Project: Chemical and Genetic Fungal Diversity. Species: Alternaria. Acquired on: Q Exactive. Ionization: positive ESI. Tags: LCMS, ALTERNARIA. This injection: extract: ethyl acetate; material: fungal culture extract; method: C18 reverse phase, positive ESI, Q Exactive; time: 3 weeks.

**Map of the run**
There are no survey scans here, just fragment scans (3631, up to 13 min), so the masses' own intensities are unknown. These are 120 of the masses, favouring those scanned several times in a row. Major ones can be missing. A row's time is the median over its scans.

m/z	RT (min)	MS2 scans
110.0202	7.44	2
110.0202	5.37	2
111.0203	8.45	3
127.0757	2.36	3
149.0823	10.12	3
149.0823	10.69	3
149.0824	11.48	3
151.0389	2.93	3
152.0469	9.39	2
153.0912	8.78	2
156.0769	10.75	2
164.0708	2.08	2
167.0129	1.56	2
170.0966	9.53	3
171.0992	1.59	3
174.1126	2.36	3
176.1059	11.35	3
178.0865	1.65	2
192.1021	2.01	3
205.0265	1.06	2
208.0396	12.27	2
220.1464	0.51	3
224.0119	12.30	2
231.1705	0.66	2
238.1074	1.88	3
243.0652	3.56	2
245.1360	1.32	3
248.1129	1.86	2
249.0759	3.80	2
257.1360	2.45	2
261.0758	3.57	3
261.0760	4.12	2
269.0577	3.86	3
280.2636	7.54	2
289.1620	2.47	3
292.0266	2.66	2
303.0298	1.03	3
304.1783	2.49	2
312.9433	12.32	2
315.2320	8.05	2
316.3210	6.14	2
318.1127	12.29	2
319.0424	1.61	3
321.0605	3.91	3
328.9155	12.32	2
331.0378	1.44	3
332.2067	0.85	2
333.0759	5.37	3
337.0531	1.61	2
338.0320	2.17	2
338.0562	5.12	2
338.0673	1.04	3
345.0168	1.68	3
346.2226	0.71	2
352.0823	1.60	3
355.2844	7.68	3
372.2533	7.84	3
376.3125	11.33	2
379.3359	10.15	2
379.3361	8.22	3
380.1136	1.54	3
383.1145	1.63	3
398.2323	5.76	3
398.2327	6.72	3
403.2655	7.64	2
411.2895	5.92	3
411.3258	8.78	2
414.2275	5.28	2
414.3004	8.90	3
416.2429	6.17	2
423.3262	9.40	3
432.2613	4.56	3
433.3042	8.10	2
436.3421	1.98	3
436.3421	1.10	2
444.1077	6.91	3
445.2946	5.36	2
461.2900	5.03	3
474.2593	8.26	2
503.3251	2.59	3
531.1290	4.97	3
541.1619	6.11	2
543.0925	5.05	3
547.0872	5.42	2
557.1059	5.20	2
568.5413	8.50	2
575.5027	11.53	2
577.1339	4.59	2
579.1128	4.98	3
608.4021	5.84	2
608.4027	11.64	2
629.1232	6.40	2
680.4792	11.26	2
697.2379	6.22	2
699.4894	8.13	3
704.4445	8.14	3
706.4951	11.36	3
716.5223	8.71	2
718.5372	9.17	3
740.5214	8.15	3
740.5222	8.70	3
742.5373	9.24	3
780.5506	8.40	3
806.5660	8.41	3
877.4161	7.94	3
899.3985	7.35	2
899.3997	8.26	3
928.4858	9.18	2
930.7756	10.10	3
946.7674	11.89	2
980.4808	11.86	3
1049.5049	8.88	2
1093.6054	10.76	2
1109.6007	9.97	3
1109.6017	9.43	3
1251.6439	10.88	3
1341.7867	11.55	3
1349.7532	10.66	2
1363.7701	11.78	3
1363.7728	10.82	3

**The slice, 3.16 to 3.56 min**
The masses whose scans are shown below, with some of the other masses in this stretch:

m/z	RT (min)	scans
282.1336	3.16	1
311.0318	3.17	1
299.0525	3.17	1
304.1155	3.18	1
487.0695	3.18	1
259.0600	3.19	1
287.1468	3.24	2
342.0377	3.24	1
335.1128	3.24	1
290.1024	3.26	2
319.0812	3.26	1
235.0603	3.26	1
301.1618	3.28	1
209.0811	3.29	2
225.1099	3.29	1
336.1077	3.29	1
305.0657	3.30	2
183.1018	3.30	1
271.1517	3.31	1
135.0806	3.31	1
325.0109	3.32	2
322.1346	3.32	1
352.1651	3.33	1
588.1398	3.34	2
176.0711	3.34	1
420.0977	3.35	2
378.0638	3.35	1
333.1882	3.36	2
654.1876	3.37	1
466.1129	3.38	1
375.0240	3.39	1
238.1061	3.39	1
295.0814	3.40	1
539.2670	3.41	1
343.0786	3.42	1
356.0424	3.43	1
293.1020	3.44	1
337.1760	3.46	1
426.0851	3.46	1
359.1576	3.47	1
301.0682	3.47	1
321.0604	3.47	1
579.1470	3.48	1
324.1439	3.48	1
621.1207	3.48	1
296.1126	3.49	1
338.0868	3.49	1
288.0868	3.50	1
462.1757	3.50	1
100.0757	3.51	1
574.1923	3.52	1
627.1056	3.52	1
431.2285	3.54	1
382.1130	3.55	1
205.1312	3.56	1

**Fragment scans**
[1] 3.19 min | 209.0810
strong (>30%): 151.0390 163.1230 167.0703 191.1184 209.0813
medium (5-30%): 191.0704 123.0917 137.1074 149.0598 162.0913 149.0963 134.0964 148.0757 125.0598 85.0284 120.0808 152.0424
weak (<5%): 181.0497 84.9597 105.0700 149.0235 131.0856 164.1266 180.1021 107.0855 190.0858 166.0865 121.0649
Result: Ion C11H13O4+, likely [M+H]+ of C11H12O4; structure open. Confidence 0.94.
Annotated peaks: 85.0284 = C4H5O2+ (C7H8O2 lost); 105.0700 = C8H9+ (C3H4O4 lost); 125.0598 = C7H9O2+ (C4H4O2 lost); 131.0856 = C10H11+ (CH2O4 lost); 149.0235 = C8H5O3+ (C3H8O lost); 149.0598 = C9H9O2+ (C2H4O2 lost); 151.0390 = C8H7O3+ (C3H6O lost); 167.0703 = C9H11O3+ (C2H2O lost); 181.0497 = C9H9O4+ (C2H4 lost); 191.0704 = C11H11O3+ (H2O lost); 209.0813 = C11H13O4+ precursor

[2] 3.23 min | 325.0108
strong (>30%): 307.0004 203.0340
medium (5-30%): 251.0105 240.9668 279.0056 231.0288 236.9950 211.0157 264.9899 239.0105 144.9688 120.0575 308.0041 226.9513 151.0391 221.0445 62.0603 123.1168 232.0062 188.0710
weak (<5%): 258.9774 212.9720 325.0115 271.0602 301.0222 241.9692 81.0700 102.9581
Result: Ion C14H10ClO7+, likely [M+H]+ of C14H9ClO7; structure open. Confidence 0.96.
Annotated peaks: 102.9581 = C3ClO2+; 120.0575 = C8H8O+•; 144.9688 = C5H2ClO3+ (C9H8O4 lost); 151.0391 = C8H7O3+ (C6H3ClO4 lost); 203.0340 = C11H7O4+ (C3H3ClO3 lost); 211.0157 = C10H8ClO3+ (C4H2O4 lost); 221.0445 = C11H9O5+ (C3HClO2 lost); 231.0288 = C12H7O5+ (C2H3ClO2 lost); 236.9950 = C11H6ClO4+ (C3H4O3 lost); 239.0105 = C11H8ClO4+ (C3H2O3 lost); 251.0105 = C12H8ClO4+ (C2H2O3 lost); 264.9899 = C12H6ClO5+ (C2H4O2 lost); 279.0056 = C13H8ClO5+ (CH2O2 lost); 307.0004 = C14H8ClO6+ (H2O lost); 325.0115 = C14H10ClO7+ precursor

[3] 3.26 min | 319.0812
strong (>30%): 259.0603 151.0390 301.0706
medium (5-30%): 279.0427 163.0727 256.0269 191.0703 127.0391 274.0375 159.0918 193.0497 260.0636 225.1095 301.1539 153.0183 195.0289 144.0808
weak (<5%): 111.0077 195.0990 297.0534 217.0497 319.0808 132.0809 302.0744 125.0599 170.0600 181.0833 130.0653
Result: [M+H]+ of C16H14O7, probably SEK-4b, Cc1cc(O)cc2c1C(=O)CC(O)(Cc1cc(O)cc(=O)o1)O2. Confidence 0.84.
Annotated peaks: 111.0077 = C5H3O3+; 127.0391 = C6H7O3+ (C10H8O4 lost); 151.0390 = C8H7O3+ (C8H8O4 lost); 153.0183 = C7H5O4+ (C9H10O3 lost); 191.0703 = C11H11O3+ (C5H4O4 lost); 193.0497 = C10H9O4+ (C6H6O3 lost); 195.0289 = C9H7O5+ (C7H8O2 lost); 259.0603 = C14H11O5+ (C2H4O2 lost); 301.0706 = C16H13O6+ (H2O lost); 319.0808 = C16H15O7+ precursor
Candidates for C16H14O7 [M+H]+, with the chance of each: 0.84 SEK-4b, Cc1cc(O)cc2c1C(=O)CC(O)(Cc1cc(O)cc(=O)o1)O2; 0.03 CC1(O)CC(=O)c2c(Cc3cc(O)cc(=O)o3)cc(O)cc2O1; 0.13 something else

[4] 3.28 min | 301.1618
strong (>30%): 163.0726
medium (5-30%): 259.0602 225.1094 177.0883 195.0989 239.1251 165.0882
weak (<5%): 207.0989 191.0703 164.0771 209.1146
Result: Ion C11H21N6O4+, likely [M+H]+ of C11H20N6O4; structure open. Confidence 0.94.
Annotated peaks: 163.0726 = C6H7N6+; 165.0882 = C6H9N6+ (C5H12O4 lost); 195.0989 = C7H11N6O+ (C4H10O3 lost); 225.1094 = C8H13N6O2+ (C3H8O2 lost); 239.1251 = C9H15N6O2+ (C2H6O2 lost)
Candidates, with the chance of each: 0.18 COCNc1nc(N(CO)COC)nc(N(CO)COC)n1 as [M+H-H2O]+; 0.07 COCNc1nc(NC(C)=O)nc(N(COC)COC)n1 as [M+H]+; 0.06 COCN(CO)c1nc(NCO)nc(N(COC)COC)n1 as [M+H-H2O]+; 0.04 COCNc1nc(N(C)COC)nc(N(C=O)COC)n1 as [M+H]+; 0.65 something else

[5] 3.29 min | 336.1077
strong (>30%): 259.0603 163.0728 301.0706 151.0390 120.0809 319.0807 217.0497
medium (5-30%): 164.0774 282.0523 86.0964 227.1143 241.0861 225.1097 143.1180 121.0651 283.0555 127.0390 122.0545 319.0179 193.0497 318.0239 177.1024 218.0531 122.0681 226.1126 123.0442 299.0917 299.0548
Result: Appears at about the same time as scan 3, and together they fit one molecule, C16H14O7, as [M+H]+ there and [M+NH4]+ here. So this ion is probably C16H18NO7+.
Annotated peaks: 121.0651 = C8H9O+; 123.0442 = C7H7O2+; 127.0390 = C6H7O3+; 151.0390 = C8H7O3+ (C8H11NO4 lost); 193.0497 = C10H9O4+ (C6H9NO3 lost); 217.0497 = C12H9O4+ (C4H9NO3 lost); 241.0861 = C15H13O3+ (CH5NO4 lost); 259.0603 = C14H11O5+ (C2H7NO2 lost); 282.0523 = C16H10O5+•; 301.0706 = C16H13O6+ (H2O + NH3 lost); 319.0807 = C16H15O7+ (NH3 lost)

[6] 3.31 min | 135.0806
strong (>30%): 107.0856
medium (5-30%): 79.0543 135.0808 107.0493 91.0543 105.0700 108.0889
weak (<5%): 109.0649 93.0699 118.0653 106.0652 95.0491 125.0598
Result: Ion formula C9H11O+; adduct and structure open. Confidence 1.00.
Annotated peaks: 79.0543 = C6H7+ (C3H4O lost); 91.0543 = C7H7+ (C2H4O lost); 105.0700 = C8H9+ (CH2O lost); 107.0493 = C7H7O+ (C2H4 lost); 107.0856 = C8H11+ (CO lost); 109.0649 = C7H9O+ (C2H2 lost); 135.0808 = C9H11O+ precursor

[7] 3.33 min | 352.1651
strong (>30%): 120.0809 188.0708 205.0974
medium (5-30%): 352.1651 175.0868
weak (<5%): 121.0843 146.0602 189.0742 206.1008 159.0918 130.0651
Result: C20H21N3O3, seen as [M+H]+. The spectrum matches H-phe-trp-oh, NC(Cc1ccccc1)C(=O)NC(Cc1c[nH]c2ccccc12)C(=O)O (MSI level 2). No standard was run, so an isomer is possible. Class: Organic acids and derivatives / Carboxylic acids and derivatives.
Annotated peaks: 120.0809 = C8H10N+ phenylalanine immonium; 130.0651 = C9H8N+ indolylmethyl (quinolinium); 146.0602 = C9H8NO+; 159.0918 = C10H11N2+ tryptophan immonium; 175.0868 = C10H11N2O+ (C10H11NO2 lost); 188.0708 = C11H10NO2+ (C9H12N2O lost); 205.0974 = C11H13N2O2+ (C9H9NO lost); 352.1651 = C20H22N3O3+ precursor

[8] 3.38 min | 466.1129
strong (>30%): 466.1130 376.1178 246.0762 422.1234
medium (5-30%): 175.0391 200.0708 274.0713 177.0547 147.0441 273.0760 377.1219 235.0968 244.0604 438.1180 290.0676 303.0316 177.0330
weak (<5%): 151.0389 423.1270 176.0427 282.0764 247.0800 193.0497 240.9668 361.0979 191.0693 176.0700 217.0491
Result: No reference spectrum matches. Candidate ion formulas, none certain: C16H24N3O11S+ 0.66. Top candidate: [M+H]+ of C16H23N3O11S. Under C16H24N3O11S+: fragment formulas: 438.1180 C15H24N3O10S+, 422.1234 C15H24N3O9S+, 376.1178 C14H22N3O7S+, 303.0316 C15H11O5S+, 282.0764 C8H16N3O6S+, 235.0968 C13H15O4+, 193.0497 C10H9O4+, 177.0547 C10H9O3+, 176.0700 C10H10NO2+, 175.0391 C10H7O3+, 151.0389 C8H7O3+, 147.0441 C9H7O2+. Losses from the precursor: CO to 438.1180, CO2 to 422.1234.

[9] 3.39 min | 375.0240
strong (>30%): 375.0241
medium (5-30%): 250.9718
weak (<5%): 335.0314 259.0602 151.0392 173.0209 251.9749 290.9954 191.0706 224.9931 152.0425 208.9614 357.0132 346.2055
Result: Ion C16H13ClNaO7+, likely [M+Na]+ of C16H13ClO7; structure open. Confidence 0.96.
Annotated peaks: 151.0392 = C8H7O3+; 250.9718 = C9H5ClNaO5+ (C7H8O2 lost); 259.0602 = C14H11O5+ (C2H2ClNaO2 lost); 335.0314 = C16H12ClO6+ (HNaO lost); 375.0241 = C16H13ClNaO7+ precursor

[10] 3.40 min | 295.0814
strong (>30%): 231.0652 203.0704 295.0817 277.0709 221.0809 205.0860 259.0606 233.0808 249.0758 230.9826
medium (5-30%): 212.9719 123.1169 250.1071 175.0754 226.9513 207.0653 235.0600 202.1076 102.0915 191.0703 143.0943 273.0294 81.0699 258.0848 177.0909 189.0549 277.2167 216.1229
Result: Ion formula C14H15O7+; adduct and structure open. Confidence 1.00.
Annotated peaks: 81.0699 = C6H9+; 175.0754 = C11H11O2+ (C3H4O5 lost); 177.0909 = C11H13O2+ (C3H2O5 lost); 189.0549 = C11H9O3+ (C3H6O4 lost); 191.0703 = C11H11O3+ (C3H4O4 lost); 203.0704 = C12H11O3+ (C2H4O4 lost); 205.0860 = C12H13O3+ (C2H2O4 lost); 207.0653 = C11H11O4+ (C3H4O3 lost); 221.0809 = C12H13O4+ (C2H2O3 lost); 231.0652 = C13H11O4+ (CH2O2 + H2O lost); 233.0808 = C13H13O4+ (CH2O3 lost); 235.0600 = C12H11O5+ (C2H4O2 lost); 249.0758 = C13H13O5+ (CH2O2 lost); 259.0606 = C14H11O5+ (2 H2O lost); 277.0709 = C14H13O6+ (H2O lost); 295.0817 = C14H15O7+ precursor

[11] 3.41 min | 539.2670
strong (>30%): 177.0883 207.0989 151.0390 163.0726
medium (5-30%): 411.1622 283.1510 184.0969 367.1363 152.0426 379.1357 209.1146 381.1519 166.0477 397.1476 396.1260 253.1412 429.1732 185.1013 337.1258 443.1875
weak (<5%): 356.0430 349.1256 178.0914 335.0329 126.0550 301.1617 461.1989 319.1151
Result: Ion formula C20H39N6O11+; adduct and structure open. Confidence 0.94.
Annotated peaks: 151.0390 = C8H7O3+; 163.0726 = C6H7N6+; 177.0883 = C7H9N6+; 184.0969 = C9H14NO3+; 207.0989 = C8H11N6O+; 209.1146 = C8H13N6O+; 253.1412 = C10H17N6O2+; 379.1357 = C14H23N2O10+ (C6H16N4O lost); 396.1260 = C13H22N3O11+ (C7H17N3 lost); 411.1622 = C15H27N2O11+ (C5H12N4 lost); 443.1875 = C17H27N6O8+

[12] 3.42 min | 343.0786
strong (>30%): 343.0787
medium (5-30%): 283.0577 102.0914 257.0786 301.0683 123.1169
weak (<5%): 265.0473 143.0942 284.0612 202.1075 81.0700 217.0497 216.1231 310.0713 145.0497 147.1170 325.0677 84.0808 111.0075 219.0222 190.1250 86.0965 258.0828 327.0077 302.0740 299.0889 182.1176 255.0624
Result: Ion C16H16NaO7+, likely [M+Na]+ of C16H16O7; structure open. Confidence 0.90.
Annotated peaks: 81.0700 = C6H9+; 111.0075 = C5H3O3+; 145.0497 = C6H9O4+ (C10H7NaO3 lost); 217.0497 = C12H9O4+ (C4H7NaO3 lost); 257.0786 = C13H14NaO4+ (C3H2O3 lost); 265.0473 = C14H10NaO4+ (C2H6O3 lost); 283.0577 = C14H12NaO5+ (C2H4O2 lost); 301.0683 = C14H14NaO6+ (C2H2O lost); 325.0677 = C16H14NaO6+ (H2O lost); 343.0787 = C16H16NaO7+ precursor

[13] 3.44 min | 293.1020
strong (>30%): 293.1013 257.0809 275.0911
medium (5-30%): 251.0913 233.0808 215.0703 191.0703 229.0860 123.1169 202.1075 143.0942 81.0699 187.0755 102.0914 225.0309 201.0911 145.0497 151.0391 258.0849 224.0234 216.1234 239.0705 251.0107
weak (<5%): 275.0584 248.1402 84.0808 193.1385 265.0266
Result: Ion C15H17O6+, likely [M+H]+ of C15H16O6; structure open. Confidence 0.96.
Annotated peaks: 81.0699 = C6H9+; 145.0497 = C6H9O4+ (C9H8O2 lost); 151.0391 = C8H7O3+ (C7H10O3 lost); 187.0755 = C12H11O2+ (C3H6O4 lost); 191.0703 = C11H11O3+ (C4H6O3 lost); 201.0911 = C13H13O2+ (C2H4O4 lost); 215.0703 = C13H11O3+ (C2H6O3 lost); 229.0860 = C14H13O3+ (CH2O2 + H2O lost); 233.0808 = C13H13O4+ (C2H4O2 lost); 239.0705 = C15H11O3+ (3 H2O lost); 251.0913 = C13H15O5+ (C2H2O lost); 257.0809 = C15H13O4+ (2 H2O lost); 275.0911 = C15H15O5+ (H2O lost); 293.1013 = C15H17O6+ precursor

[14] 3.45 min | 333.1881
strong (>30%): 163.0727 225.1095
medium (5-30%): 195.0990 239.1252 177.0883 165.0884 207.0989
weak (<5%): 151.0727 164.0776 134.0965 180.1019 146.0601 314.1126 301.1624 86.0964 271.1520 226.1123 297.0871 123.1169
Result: Ion C12H25N6O5+, likely [M+H]+ of C12H24N6O5; structure open. Confidence 0.96.
Annotated peaks: 134.0965 = C9H12N+ (C3H13N5O5 lost); 163.0727 = C6H7N6+; 165.0884 = C6H9N6+; 177.0883 = C7H9N6+; 239.1252 = C9H15N6O2+
Candidates for C12H24N6O5 [M+H]+, with the chance of each: 0.47 COCN(COC)c1nc(NCO)nc(N(COC)COC)n1; 0.30 COCNc1nc(N(CO)COC)nc(N(COC)COC)n1; 0.23 something else

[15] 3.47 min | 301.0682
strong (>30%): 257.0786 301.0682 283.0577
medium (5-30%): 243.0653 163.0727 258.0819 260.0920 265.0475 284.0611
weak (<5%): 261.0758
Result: Ion C14H14NaO6+, likely [M+Na]+ of C14H14O6; structure open. Confidence 0.97.
Annotated peaks: 243.0653 = C14H11O4+; 257.0786 = C13H14NaO4+ (CO2 lost); 283.0577 = C14H12NaO5+ (H2O lost); 301.0682 = C14H14NaO6+ precursor
Candidates for C14H14O6 [M+Na]+, with the chance of each: 0.12 Alternarienonic acid, COc1cc(O)c(C(=O)O)c(C2=C(C)CC(O)C2=O)c1; 0.03 COc1cc(O)c2c(c1)C(C(=O)O)=C(C)CC(O)C2=O; 0.85 something else

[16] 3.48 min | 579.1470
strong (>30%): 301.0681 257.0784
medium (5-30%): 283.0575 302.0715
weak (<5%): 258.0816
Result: Comes out with scan 15, and together they fit one molecule, C14H14O6, as [M+Na]+ there and [2M+Na]+ here. The ion is then C28H28NaO12+.
Annotated peaks: 257.0784 = C13H14NaO4+; 283.0575 = C14H12NaO5+; 301.0681 = C14H14NaO6+

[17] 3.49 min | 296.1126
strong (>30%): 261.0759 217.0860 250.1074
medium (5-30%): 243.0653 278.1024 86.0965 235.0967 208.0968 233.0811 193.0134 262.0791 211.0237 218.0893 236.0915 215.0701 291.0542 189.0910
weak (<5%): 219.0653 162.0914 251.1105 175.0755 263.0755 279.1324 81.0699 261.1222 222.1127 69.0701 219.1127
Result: Appears at about the same time as scan 15, and together they fit one molecule, C14H14O6, as [M+Na]+ there and [M+NH4]+ here. So this ion is probably C14H18NO6+.
Annotated peaks: 162.0914 = C10H12NO+ (C4H6O5 lost); 175.0755 = C11H11O2+ (C3H7NO4 lost); 189.0910 = C12H13O2+ (C2H5NO4 lost); 193.0134 = C9H5O5+ (C5H13NO lost); 208.0968 = C11H14NO3+ (C3H4O3 lost); 211.0237 = C9H7O6+ (C5H11N lost); 215.0701 = C13H11O3+; 217.0860 = C13H13O3+ (CH5NO3 lost); 219.0653 = C12H11O4+ (C2H7NO2 lost); 233.0811 = C13H13O4+ (CH5NO2 lost); 235.0967 = C13H15O4+ (CH3NO2 lost); 236.0915 = C12H14NO4+ (C2H4O2 lost); 243.0653 = C14H11O4+ (2 H2O + NH3 lost); 250.1074 = C13H16NO4+ (CH2O2 lost); 261.0759 = C14H13O5+ (H2O + NH3 lost); 278.1024 = C14H16NO5+ (H2O lost)

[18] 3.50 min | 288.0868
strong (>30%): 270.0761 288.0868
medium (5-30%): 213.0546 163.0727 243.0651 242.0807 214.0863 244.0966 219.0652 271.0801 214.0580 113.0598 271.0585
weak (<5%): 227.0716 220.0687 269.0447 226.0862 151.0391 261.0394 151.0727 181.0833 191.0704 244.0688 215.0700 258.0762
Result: Ion C15H14NO5+, likely [M+H]+ of C15H13NO5; structure open. Confidence 0.82.
Annotated peaks: 113.0598 = C6H9O2+ (C9H5NO3 lost); 213.0546 = C13H9O3+ (C2H5NO2 lost); 214.0863 = C13H12NO2+ (C2H2O3 lost); 219.0652 = C12H11O4+ (C3H3NO lost); 242.0807 = C14H12NO3+ (CH2O2 lost); 243.0651 = C14H11O4+ (CH3NO lost); 244.0966 = C14H14NO3+ (CO2 lost); 270.0761 = C15H12NO4+ (H2O lost); 288.0868 = C15H14NO5+ precursor

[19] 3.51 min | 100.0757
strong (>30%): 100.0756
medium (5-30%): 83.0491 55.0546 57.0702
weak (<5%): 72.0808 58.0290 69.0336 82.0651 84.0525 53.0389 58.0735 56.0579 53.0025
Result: Ion formula C5H10NO+; adduct and structure open. Confidence 1.00.
Annotated peaks: 55.0546 = C4H7+ (CH3NO lost); 57.0702 = C4H9+ (HNCO lost); 58.0290 = C2H4NO+ (C3H6 lost); 69.0336 = C4H5O+ (CH5N lost); 72.0808 = C4H10N+ (CO lost); 82.0651 = C5H8N+ (H2O lost); 83.0491 = C5H7O+ (NH3 lost); 100.0756 = C5H10NO+ precursor

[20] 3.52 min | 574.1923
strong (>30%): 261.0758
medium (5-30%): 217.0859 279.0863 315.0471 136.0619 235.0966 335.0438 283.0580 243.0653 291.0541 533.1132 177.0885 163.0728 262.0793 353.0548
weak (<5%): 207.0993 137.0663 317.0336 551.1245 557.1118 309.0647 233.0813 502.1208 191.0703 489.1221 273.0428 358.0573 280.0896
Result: Ion formula C28H32NO12+; adduct and structure open. This ion alone may not settle the call. Confidence 0.95.
Annotated peaks: 217.0859 = C13H13O3+; 235.0966 = C13H15O4+; 243.0653 = C14H11O4+; 261.0758 = C14H13O5+; 279.0863 = C14H15O6+

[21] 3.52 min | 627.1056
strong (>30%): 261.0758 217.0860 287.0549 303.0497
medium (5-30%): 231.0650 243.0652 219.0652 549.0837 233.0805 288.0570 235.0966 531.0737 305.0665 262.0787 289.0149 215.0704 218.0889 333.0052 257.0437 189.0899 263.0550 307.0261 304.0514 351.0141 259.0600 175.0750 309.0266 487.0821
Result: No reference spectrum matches. Candidate ion formulas, none certain: C23H23N4O17+ 0.09.

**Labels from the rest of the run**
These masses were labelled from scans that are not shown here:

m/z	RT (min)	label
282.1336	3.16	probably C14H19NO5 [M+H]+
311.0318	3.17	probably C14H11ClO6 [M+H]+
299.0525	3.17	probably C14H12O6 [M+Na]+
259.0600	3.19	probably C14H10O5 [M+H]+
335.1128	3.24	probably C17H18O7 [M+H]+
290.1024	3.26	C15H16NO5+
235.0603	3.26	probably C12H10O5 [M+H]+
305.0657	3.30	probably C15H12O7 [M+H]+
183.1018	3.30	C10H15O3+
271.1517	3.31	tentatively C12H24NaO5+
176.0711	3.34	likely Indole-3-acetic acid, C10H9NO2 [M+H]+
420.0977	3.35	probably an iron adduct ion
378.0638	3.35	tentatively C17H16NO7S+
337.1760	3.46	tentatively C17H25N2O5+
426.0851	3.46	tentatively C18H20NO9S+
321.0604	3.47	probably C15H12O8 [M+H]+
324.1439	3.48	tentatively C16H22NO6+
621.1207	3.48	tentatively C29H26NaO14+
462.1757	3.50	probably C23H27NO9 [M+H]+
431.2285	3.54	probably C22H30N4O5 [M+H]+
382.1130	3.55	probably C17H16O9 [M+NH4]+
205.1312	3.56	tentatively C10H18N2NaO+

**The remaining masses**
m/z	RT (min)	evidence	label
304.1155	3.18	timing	probably [M+Na]+ of the molecule that gives 282.1336 (C14H19NO5)
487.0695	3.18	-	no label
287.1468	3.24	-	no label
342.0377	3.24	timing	probably [M+NH4]+ of the molecule that gives 325.0109 (C14H9ClO7)
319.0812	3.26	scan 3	likely SEK-4b, C16H14O7 [M+H]+
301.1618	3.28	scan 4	probably C11H20N6O4 [M+H]+
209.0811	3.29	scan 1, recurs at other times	probably C11H12O4 [M+H]+ (perhaps background, or a peak's tail)
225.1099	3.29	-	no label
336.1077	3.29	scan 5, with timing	probably [M+NH4]+ of the molecule that gives 319.0812 (likely SEK-4b)
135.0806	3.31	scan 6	C9H11O+
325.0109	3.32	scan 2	probably C14H9ClO7 [M+H]+
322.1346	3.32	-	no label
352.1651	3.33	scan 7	putatively H-phe-trp-oh, C20H21N3O3 [M+H]+
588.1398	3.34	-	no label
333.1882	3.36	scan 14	probably C12H24N6O5 [M+H]+
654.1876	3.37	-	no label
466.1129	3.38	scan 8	no label
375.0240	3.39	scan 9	probably C16H13ClO7 [M+Na]+
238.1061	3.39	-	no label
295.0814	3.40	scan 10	C14H15O7+
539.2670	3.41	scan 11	C20H39N6O11+
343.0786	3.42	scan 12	probably C16H16O7 [M+Na]+
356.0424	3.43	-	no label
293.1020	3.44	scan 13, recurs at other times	probably C15H16O6 [M+H]+ (perhaps background, or a peak's tail)
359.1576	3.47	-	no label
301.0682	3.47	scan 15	probably C14H14O6 [M+Na]+
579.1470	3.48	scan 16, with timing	probably [2M+Na]+ of the molecule that gives 301.0682 (C14H14O6)
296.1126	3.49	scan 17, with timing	probably [M+NH4]+ of the molecule that gives 301.0682 (C14H14O6)
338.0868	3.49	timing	probably [M+NH4]+ of the molecule that gives 321.0604 (C15H12O8)
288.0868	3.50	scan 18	probably C15H13NO5 [M+H]+
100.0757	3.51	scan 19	C5H10NO+
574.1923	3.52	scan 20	probably C28H32NO12+
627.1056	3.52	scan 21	no label

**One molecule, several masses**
- At 3.16 min, 2 masses probably come from one molecule, C14H19NO5: 282.1336 [M+H]+ and 304.1155 [M+Na]+.
- At 3.26 min, 2 masses probably come from one molecule, likely SEK-4b (C16H14O7): 319.0812 [M+H]+ and 336.1077 [M+NH4]+.
- At 3.32 min, 2 masses probably come from one molecule, C14H9ClO7: 325.0109 [M+H]+ and 342.0377 [M+NH4]+.
- At 3.47 min, 3 masses probably come from one molecule, C14H14O6: 301.0682 [M+Na]+, 296.1126 [M+NH4]+ and 579.1470 [2M+Na]+.
- At 3.47 min, 2 masses probably come from one molecule, C15H12O8: 321.0604 [M+H]+ and 338.0868 [M+NH4]+.